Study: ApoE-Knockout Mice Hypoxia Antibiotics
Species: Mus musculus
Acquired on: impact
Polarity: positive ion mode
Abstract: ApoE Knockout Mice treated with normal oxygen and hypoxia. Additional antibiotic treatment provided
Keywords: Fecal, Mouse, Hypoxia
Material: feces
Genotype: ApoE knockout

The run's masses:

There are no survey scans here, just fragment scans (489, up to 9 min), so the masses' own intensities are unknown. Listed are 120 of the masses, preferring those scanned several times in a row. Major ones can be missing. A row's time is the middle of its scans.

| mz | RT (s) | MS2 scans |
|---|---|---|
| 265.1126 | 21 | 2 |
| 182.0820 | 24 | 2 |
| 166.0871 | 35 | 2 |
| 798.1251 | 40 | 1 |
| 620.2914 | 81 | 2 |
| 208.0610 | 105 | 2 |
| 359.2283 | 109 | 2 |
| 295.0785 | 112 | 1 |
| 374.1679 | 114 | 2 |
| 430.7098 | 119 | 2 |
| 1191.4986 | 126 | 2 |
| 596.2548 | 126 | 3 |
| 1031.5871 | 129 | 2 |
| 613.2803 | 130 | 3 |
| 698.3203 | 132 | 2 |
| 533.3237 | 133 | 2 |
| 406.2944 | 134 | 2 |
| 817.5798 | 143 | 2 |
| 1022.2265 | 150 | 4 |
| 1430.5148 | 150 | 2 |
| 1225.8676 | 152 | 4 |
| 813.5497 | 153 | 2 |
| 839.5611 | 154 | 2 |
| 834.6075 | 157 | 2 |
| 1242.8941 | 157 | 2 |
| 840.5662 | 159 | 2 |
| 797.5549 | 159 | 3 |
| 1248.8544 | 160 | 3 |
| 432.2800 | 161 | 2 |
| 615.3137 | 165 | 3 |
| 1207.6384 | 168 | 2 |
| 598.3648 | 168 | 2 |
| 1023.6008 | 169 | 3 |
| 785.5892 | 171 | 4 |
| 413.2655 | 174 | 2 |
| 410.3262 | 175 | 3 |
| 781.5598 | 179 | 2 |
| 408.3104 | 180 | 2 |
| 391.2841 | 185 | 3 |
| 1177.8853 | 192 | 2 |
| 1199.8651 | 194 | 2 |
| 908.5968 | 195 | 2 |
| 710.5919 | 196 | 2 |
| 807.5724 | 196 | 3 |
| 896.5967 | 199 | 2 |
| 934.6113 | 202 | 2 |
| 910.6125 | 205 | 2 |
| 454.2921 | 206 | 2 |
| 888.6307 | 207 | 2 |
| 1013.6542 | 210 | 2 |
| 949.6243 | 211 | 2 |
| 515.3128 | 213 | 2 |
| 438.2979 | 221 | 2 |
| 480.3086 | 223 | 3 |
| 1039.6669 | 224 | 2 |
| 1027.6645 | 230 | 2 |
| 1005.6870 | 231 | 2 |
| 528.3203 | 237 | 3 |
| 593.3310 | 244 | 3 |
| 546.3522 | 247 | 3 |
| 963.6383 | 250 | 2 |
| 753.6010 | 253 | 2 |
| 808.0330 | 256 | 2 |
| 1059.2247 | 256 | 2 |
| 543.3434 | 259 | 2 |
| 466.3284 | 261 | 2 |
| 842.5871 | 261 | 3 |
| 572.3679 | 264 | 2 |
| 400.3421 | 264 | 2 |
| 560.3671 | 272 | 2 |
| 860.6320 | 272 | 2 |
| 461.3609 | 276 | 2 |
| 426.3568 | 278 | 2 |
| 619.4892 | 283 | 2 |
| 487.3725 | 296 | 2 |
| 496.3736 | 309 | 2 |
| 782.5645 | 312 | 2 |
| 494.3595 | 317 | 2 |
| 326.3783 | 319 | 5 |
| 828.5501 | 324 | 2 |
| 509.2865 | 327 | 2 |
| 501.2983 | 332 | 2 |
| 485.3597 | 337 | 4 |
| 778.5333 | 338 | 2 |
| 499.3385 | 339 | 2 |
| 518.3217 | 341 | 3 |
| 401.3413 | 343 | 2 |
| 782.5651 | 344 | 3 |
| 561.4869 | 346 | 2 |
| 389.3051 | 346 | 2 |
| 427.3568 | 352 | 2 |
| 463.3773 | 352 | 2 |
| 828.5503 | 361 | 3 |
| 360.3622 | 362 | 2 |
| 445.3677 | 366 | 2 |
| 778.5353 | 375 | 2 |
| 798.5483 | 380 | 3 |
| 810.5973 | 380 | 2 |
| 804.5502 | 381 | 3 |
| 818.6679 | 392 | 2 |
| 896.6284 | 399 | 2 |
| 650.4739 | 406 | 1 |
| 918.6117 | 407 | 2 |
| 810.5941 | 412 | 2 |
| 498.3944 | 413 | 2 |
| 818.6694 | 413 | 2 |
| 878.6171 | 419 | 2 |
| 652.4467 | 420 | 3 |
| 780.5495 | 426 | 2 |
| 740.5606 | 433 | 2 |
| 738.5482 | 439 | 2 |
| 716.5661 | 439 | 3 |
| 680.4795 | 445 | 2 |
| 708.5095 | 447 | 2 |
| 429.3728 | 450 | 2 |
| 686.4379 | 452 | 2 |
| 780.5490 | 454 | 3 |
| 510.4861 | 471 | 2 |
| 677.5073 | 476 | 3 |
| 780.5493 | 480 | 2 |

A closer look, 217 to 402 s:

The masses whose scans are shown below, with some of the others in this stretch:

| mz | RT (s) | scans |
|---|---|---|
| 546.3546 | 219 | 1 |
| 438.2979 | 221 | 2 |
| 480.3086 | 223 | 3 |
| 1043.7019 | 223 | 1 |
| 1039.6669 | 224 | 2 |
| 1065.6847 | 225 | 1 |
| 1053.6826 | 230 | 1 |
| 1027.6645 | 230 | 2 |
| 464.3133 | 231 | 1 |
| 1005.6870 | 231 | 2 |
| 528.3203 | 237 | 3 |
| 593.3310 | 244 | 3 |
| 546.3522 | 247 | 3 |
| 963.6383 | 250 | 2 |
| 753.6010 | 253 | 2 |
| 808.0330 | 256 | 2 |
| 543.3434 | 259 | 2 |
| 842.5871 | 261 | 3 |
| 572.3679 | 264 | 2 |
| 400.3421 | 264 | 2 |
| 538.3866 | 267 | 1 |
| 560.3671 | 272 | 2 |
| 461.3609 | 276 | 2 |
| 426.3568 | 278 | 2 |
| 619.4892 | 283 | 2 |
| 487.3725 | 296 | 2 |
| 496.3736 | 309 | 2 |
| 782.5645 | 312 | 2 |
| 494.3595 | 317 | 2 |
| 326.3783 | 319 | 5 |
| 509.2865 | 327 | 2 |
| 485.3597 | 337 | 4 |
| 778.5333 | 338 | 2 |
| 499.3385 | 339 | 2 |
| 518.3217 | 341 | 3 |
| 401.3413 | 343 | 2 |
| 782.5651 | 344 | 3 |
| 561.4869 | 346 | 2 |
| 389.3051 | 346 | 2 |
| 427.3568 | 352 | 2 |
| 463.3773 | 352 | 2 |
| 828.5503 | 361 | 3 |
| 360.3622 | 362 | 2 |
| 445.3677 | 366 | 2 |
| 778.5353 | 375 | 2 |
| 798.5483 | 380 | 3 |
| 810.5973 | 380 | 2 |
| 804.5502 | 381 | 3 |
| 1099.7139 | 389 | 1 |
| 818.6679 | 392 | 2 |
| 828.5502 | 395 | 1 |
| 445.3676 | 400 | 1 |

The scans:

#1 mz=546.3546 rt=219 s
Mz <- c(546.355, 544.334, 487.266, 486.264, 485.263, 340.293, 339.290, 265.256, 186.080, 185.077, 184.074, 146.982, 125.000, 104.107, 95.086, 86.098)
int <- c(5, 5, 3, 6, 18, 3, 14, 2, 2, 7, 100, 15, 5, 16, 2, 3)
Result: Probably LPC 20:3, C28H52NO7P, as [M+H]+.
Peak formulas, by exact mass:
  104.107 = C5H14NO+
  125.000 = C2H6O4P+
  184.074 = C5H15NO4P+
  339.290 = C21H39O3+
  546.355 = precursor

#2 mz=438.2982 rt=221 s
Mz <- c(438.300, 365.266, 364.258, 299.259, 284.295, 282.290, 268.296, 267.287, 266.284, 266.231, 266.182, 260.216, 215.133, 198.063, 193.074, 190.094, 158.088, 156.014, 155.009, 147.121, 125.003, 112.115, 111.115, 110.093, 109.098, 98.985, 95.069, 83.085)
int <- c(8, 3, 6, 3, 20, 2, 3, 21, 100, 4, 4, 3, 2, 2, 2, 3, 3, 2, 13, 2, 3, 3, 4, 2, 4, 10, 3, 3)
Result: Tentatively the lipid LPE O-16:1 (C21H44NO6P, [M+H]+). A better scan would help confirm this.
Peak formulas, by exact mass:
  98.985 = H4O4P+
  266.284 = C18H36N+
  284.295 = C18H38NO+
  438.300 = precursor

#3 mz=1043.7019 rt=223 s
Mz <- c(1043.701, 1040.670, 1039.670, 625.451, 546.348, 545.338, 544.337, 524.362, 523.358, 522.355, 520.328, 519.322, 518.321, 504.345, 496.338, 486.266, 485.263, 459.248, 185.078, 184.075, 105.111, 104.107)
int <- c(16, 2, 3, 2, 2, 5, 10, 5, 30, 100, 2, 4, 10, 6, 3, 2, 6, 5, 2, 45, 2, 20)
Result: Ion formula C52H105N2O14P2+; adduct and structure open. Some main peaks are unassigned, so the spectrum may be mixed.

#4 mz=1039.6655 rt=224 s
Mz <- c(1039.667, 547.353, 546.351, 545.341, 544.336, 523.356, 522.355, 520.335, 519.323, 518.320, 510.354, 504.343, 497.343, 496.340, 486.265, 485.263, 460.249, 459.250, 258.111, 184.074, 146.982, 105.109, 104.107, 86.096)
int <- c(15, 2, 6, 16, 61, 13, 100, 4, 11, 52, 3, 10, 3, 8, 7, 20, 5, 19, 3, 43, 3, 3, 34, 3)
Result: Best ion formula, uncertain: C52H101N2O14P2+. Another ion of the same compound would help confirm this.

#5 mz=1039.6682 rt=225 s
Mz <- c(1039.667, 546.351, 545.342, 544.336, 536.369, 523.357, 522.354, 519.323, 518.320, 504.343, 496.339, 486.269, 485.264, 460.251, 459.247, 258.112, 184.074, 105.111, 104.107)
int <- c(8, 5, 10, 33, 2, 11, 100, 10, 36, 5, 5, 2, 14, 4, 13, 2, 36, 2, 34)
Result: Best ion formula, uncertain: C52H101N2O14P2+. Another ion of the same compound would help confirm this. Some main peaks are unassigned, so the spectrum may be mixed.

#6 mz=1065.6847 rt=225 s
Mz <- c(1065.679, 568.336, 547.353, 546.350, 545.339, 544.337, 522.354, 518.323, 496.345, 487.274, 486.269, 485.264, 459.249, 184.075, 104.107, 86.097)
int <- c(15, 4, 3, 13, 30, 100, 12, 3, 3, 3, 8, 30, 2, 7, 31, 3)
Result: Ion formula C52H104N2NaO14P2+; adduct and structure open. Some main peaks are unassigned, so the spectrum may be mixed.

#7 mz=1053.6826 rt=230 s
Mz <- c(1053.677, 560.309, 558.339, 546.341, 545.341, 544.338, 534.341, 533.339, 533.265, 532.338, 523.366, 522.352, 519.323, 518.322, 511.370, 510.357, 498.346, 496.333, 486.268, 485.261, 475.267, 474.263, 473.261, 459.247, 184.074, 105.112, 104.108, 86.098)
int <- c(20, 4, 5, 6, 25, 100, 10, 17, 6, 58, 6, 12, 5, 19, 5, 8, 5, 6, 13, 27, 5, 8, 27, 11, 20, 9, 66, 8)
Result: Fragments with one fitting formula: 104.108 C5H14NO+, 86.098 C5H12N+. Possible markers: 104.108 (choline). No formula scored well. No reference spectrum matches.

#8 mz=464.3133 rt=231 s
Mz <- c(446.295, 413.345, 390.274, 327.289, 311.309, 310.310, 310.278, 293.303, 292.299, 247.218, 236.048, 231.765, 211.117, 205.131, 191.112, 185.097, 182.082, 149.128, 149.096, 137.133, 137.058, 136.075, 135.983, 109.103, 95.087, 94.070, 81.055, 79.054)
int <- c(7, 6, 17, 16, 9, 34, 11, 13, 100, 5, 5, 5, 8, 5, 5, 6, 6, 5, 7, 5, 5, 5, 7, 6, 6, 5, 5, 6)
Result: Probably LPE O-18:2, C23H46NO6P, as [M+H]+.
Peak formulas, by exact mass:
  79.054 = C6H7+
  95.087 = C7H11+
  109.103 = C8H13+
  136.075 = C8H10NO+
  137.133 = C10H17+
  149.096 = C10H13O+
  182.082 = C9H12NO3+
  185.097 = C13H13O+
  292.299 = C20H38N+
  310.310 = C20H40NO+
  327.289 = C20H39O3+

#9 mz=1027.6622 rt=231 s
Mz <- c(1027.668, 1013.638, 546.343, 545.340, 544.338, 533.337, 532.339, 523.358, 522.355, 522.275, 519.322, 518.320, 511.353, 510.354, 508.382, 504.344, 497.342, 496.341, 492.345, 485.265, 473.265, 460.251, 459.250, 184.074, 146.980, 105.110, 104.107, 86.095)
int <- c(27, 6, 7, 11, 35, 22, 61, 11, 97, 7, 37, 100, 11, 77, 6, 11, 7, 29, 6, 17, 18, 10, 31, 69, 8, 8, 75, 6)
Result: Fragments with one fitting formula: 104.107 C5H14NO+, 86.095 C5H12N+. Possible markers: 104.107 (choline). No formula scored well. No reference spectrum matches.

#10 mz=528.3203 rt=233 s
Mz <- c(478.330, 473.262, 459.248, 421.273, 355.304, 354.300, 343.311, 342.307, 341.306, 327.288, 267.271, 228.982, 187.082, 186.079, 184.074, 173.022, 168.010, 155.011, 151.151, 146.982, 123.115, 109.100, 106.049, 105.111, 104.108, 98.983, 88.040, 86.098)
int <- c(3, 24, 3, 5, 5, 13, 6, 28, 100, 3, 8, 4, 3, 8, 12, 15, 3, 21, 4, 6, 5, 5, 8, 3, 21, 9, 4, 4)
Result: Fragments with one fitting formula: 106.049 C3H8NO3+, 104.108 C5H14NO+. Possible markers: 104.108 (choline). No formula scored well. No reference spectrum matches.

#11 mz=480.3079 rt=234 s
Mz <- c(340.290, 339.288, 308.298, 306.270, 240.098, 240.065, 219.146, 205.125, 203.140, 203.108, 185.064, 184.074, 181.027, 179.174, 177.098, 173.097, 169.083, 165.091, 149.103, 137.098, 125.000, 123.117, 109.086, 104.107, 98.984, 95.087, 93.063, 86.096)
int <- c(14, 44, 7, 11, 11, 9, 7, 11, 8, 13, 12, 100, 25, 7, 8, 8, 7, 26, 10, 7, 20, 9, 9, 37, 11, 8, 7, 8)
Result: Best ion formula, uncertain: C23H47NO7P+. Likely class: Glycerophospholipids.
Peak formulas, by exact mass:
  86.096 = C5H12N+
  95.087 = C7H11+
  98.984 = H4O4P+
  104.107 = C5H14NO+
  123.117 = C9H15+
  125.000 = C2H6O4P+
  137.098 = C9H13O+
  165.091 = C10H13O2+
  173.097 = C12H13O+
  181.027 = C5H10O5P+
  184.074 = C5H15NO4P+
  203.108 = C13H15O2+
  240.098 = C8H19NO5P+
  339.288 = C21H39O3+

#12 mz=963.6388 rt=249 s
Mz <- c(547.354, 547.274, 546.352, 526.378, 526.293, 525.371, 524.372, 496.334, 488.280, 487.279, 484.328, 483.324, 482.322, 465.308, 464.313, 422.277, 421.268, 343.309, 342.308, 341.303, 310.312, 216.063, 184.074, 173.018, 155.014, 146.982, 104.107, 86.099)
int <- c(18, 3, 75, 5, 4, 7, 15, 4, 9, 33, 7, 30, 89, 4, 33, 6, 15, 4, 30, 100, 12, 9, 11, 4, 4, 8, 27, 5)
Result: Ion formula C46H97N2O14P2+; adduct and structure open. A better scan would help confirm this.
Peak formulas, by exact mass:
  104.107 = C5H14NO+
  184.074 = C5H15NO4P+
  216.063 = C5H15NO6P+
  310.312 = C20H40NO+
  341.303 = C21H41O3+

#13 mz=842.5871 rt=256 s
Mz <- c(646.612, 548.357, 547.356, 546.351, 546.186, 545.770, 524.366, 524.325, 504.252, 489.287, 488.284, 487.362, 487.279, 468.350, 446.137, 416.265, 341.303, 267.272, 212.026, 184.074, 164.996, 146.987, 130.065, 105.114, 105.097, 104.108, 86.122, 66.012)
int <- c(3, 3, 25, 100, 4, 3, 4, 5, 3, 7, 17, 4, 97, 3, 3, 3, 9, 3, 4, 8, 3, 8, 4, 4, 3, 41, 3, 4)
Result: Best ion formula, uncertain: C46H85NO10P+. A better scan would help confirm this.
Peak formulas, by exact mass:
  104.108 = C5H14NO+
  184.074 = C5H15NO4P+

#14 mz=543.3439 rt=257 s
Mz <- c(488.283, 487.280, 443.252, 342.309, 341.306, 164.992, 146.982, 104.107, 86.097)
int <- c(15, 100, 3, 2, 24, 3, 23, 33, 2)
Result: Probably LPS 18:0, C24H48NO9P, as [M+NH4]+. Another ion of the same compound would help confirm this.
Peak formulas, by exact mass:
  104.107 = C5H14NO+
  487.280 = C20H44N2O9P+

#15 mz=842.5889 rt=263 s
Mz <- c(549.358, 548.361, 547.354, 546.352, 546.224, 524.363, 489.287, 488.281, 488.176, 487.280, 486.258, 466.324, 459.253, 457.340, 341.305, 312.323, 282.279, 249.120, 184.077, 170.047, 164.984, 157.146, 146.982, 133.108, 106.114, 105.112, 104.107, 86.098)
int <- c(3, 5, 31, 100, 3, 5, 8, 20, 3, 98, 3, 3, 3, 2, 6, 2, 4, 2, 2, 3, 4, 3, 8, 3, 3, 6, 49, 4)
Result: Best ion formula, uncertain: C46H85NO10P+. A better scan would help confirm this.
Peak formulas, by exact mass:
  86.098 = C5H12N+
  104.107 = C5H14NO+
  341.305 = C21H41O3+
  487.280 = C25H44O7P+

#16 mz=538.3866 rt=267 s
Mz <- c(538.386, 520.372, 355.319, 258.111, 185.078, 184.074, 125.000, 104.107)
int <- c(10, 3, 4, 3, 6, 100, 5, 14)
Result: [M+H]+ of LPC 19:0, C27H56NO7P (rule-based lipid annotation).
Peak formulas, by exact mass:
  104.107 = C5H14NO+
  125.000 = C2H6O4P+
  184.074 = C5H15NO4P+
  538.386 = precursor

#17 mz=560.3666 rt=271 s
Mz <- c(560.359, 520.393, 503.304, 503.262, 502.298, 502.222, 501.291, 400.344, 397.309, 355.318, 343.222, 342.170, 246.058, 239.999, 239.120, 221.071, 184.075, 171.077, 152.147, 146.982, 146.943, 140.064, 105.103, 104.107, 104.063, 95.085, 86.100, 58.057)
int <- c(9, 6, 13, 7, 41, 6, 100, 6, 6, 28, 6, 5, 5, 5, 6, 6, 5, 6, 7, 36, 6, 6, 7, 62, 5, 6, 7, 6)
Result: Comes out with scan 16, and together they fit one molecule, C27H56NO7P, as [M+H]+ there and [M+Na]+ here. So this ion is probably C27H56NNaO7P+.

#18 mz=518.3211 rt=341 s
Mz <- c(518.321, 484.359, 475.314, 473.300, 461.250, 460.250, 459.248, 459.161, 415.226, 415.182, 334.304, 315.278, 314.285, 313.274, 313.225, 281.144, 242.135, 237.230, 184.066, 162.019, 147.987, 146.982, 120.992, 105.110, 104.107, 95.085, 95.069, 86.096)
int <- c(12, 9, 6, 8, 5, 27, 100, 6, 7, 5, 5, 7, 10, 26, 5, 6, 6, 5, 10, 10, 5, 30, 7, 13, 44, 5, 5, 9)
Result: Probably LPC 16:0, C24H50NO7P, as [M+Na]+. A better scan would help confirm this.
Peak formulas, by exact mass:
  86.096 = C5H12N+
  95.085 = C7H11+
  104.107 = C5H14NO+
  146.982 = C2H5NaO4P+
  242.135 = C10H21NNaO4+
  313.274 = C19H37O3+
  459.248 = C21H41NaO7P+
  473.300 = C23H47NaO6P+
  475.314 = C23H49NaO6P+
  518.321 = precursor

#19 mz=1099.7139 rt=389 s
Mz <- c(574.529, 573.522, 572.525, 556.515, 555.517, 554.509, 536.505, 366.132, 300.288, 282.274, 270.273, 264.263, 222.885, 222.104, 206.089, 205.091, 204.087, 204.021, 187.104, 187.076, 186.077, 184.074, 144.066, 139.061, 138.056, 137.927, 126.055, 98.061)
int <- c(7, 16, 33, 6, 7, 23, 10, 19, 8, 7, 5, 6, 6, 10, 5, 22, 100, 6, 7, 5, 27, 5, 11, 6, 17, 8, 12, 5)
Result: Best ion formula, uncertain: C54H103N2O20+.
Peak formulas, by exact mass:
  98.061 = C5H8NO+
  126.055 = C6H8NO2+
  138.056 = C7H8NO2+
  144.066 = C6H10NO3+
  186.077 = C8H12NO4+
  187.076 = C12H11O2+
  204.087 = C8H14NO5+
  300.288 = C18H38NO2+

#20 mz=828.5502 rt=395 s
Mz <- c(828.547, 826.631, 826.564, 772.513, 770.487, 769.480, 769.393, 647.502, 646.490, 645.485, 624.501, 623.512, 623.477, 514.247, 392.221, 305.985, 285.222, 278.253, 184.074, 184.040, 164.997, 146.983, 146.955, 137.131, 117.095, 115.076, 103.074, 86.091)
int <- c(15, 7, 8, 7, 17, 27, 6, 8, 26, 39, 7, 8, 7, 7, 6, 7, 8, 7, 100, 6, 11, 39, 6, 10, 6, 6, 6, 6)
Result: Best ion formula, uncertain: C46H80NNaO8P+.
Peak formulas, by exact mass:
  115.076 = C6H11O2+
  146.983 = C2H5NaO4P+
  184.040 = C11H6NO2+
  285.222 = C20H29O+
  769.480 = C43H71NaO8P+
  828.547 = precursor

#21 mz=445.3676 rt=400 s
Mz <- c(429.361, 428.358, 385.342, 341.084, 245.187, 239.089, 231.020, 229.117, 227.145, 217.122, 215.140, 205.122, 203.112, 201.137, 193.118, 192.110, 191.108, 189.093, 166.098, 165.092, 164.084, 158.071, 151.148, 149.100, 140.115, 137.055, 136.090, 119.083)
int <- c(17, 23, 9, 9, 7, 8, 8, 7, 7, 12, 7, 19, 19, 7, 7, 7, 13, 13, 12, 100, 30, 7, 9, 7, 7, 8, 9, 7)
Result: Ion C29H49O3+, likely [M+H]+ of C29H48O3; structure open.
Peak formulas, by exact mass:
  151.148 = C11H19+
  165.092 = C10H13O2+
  189.093 = C12H13O2+
  191.108 = C12H15O2+
  205.122 = C13H17O2+
  217.122 = C14H17O2+
  227.145 = C16H19O+

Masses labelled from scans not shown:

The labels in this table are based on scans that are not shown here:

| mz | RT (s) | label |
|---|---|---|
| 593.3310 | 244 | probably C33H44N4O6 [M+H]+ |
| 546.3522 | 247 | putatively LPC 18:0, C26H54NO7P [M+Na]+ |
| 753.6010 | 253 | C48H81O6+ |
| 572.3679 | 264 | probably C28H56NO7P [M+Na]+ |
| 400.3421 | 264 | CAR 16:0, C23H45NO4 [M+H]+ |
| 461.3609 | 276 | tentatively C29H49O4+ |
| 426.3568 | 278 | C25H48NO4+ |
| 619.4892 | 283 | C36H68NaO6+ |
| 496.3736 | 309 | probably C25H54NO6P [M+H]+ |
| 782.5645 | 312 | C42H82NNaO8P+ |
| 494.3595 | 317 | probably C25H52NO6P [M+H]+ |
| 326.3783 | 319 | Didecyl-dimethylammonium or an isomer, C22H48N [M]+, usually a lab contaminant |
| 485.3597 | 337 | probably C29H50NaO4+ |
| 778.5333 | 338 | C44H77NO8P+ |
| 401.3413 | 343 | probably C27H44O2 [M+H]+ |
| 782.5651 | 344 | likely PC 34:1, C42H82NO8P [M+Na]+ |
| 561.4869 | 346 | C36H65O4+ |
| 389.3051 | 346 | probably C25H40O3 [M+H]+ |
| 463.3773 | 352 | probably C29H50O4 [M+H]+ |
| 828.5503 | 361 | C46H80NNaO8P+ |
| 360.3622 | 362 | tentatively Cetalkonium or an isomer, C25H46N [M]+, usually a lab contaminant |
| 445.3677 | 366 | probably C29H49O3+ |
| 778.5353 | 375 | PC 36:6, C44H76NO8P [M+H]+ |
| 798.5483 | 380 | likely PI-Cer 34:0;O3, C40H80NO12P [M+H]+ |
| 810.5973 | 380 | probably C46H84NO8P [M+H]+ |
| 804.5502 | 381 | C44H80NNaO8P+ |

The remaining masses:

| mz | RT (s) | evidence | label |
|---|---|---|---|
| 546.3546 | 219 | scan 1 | likely LPC 20:3, C28H52NO7P [M+H]+ |
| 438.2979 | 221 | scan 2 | tentatively LPE O-16:1, C21H44NO6P [M+H]+ |
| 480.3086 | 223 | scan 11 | tentatively C23H47NO7P+ |
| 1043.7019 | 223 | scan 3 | probably C52H105N2O14P2+ (the spectrum may be mixed) |
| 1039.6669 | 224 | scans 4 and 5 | tentatively C52H101N2O14P2+ |
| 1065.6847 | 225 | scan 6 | probably C52H104N2NaO14P2+ (the spectrum may be mixed) |
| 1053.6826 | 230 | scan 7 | unlabelled |
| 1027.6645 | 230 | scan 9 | unlabelled |
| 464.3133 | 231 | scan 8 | likely LPE O-18:2, C23H46NO6P [M+H]+ |
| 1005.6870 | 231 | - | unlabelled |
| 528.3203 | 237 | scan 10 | unlabelled |
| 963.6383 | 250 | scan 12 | probably C46H97N2O14P2+ |
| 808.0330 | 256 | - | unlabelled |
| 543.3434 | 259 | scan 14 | likely LPS 18:0, C24H48NO9P [M+NH4]+ |
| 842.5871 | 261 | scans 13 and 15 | tentatively C46H85NO10P+ |
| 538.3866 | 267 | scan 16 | LPC 19:0, C27H56NO7P [M+H]+ |
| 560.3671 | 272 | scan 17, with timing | probably [M+Na]+ of the molecule that gives 538.3866 (LPC 19:0) |
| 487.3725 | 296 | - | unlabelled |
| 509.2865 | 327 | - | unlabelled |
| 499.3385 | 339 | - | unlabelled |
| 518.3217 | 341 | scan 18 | likely LPC 16:0, C24H50NO7P [M+Na]+ |
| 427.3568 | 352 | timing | probably [M+H-2H2O]+ of the molecule that gives 463.3773 (C29H50O4) |
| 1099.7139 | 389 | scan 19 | tentatively C54H103N2O20+ |
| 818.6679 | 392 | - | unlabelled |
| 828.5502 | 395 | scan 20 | tentatively C46H80NNaO8P+ |
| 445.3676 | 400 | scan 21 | probably C29H48O3 [M+H]+ |

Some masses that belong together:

- At 267 s, 2 masses probably come from one molecule, LPC 19:0 (C27H56NO7P): 538.3866 [M+H]+ and 560.3671 [M+Na]+.
- At 352 s, 2 masses probably come from one molecule, C29H50O4: 463.3773 [M+H]+ and 427.3568 [M+H-2H2O]+.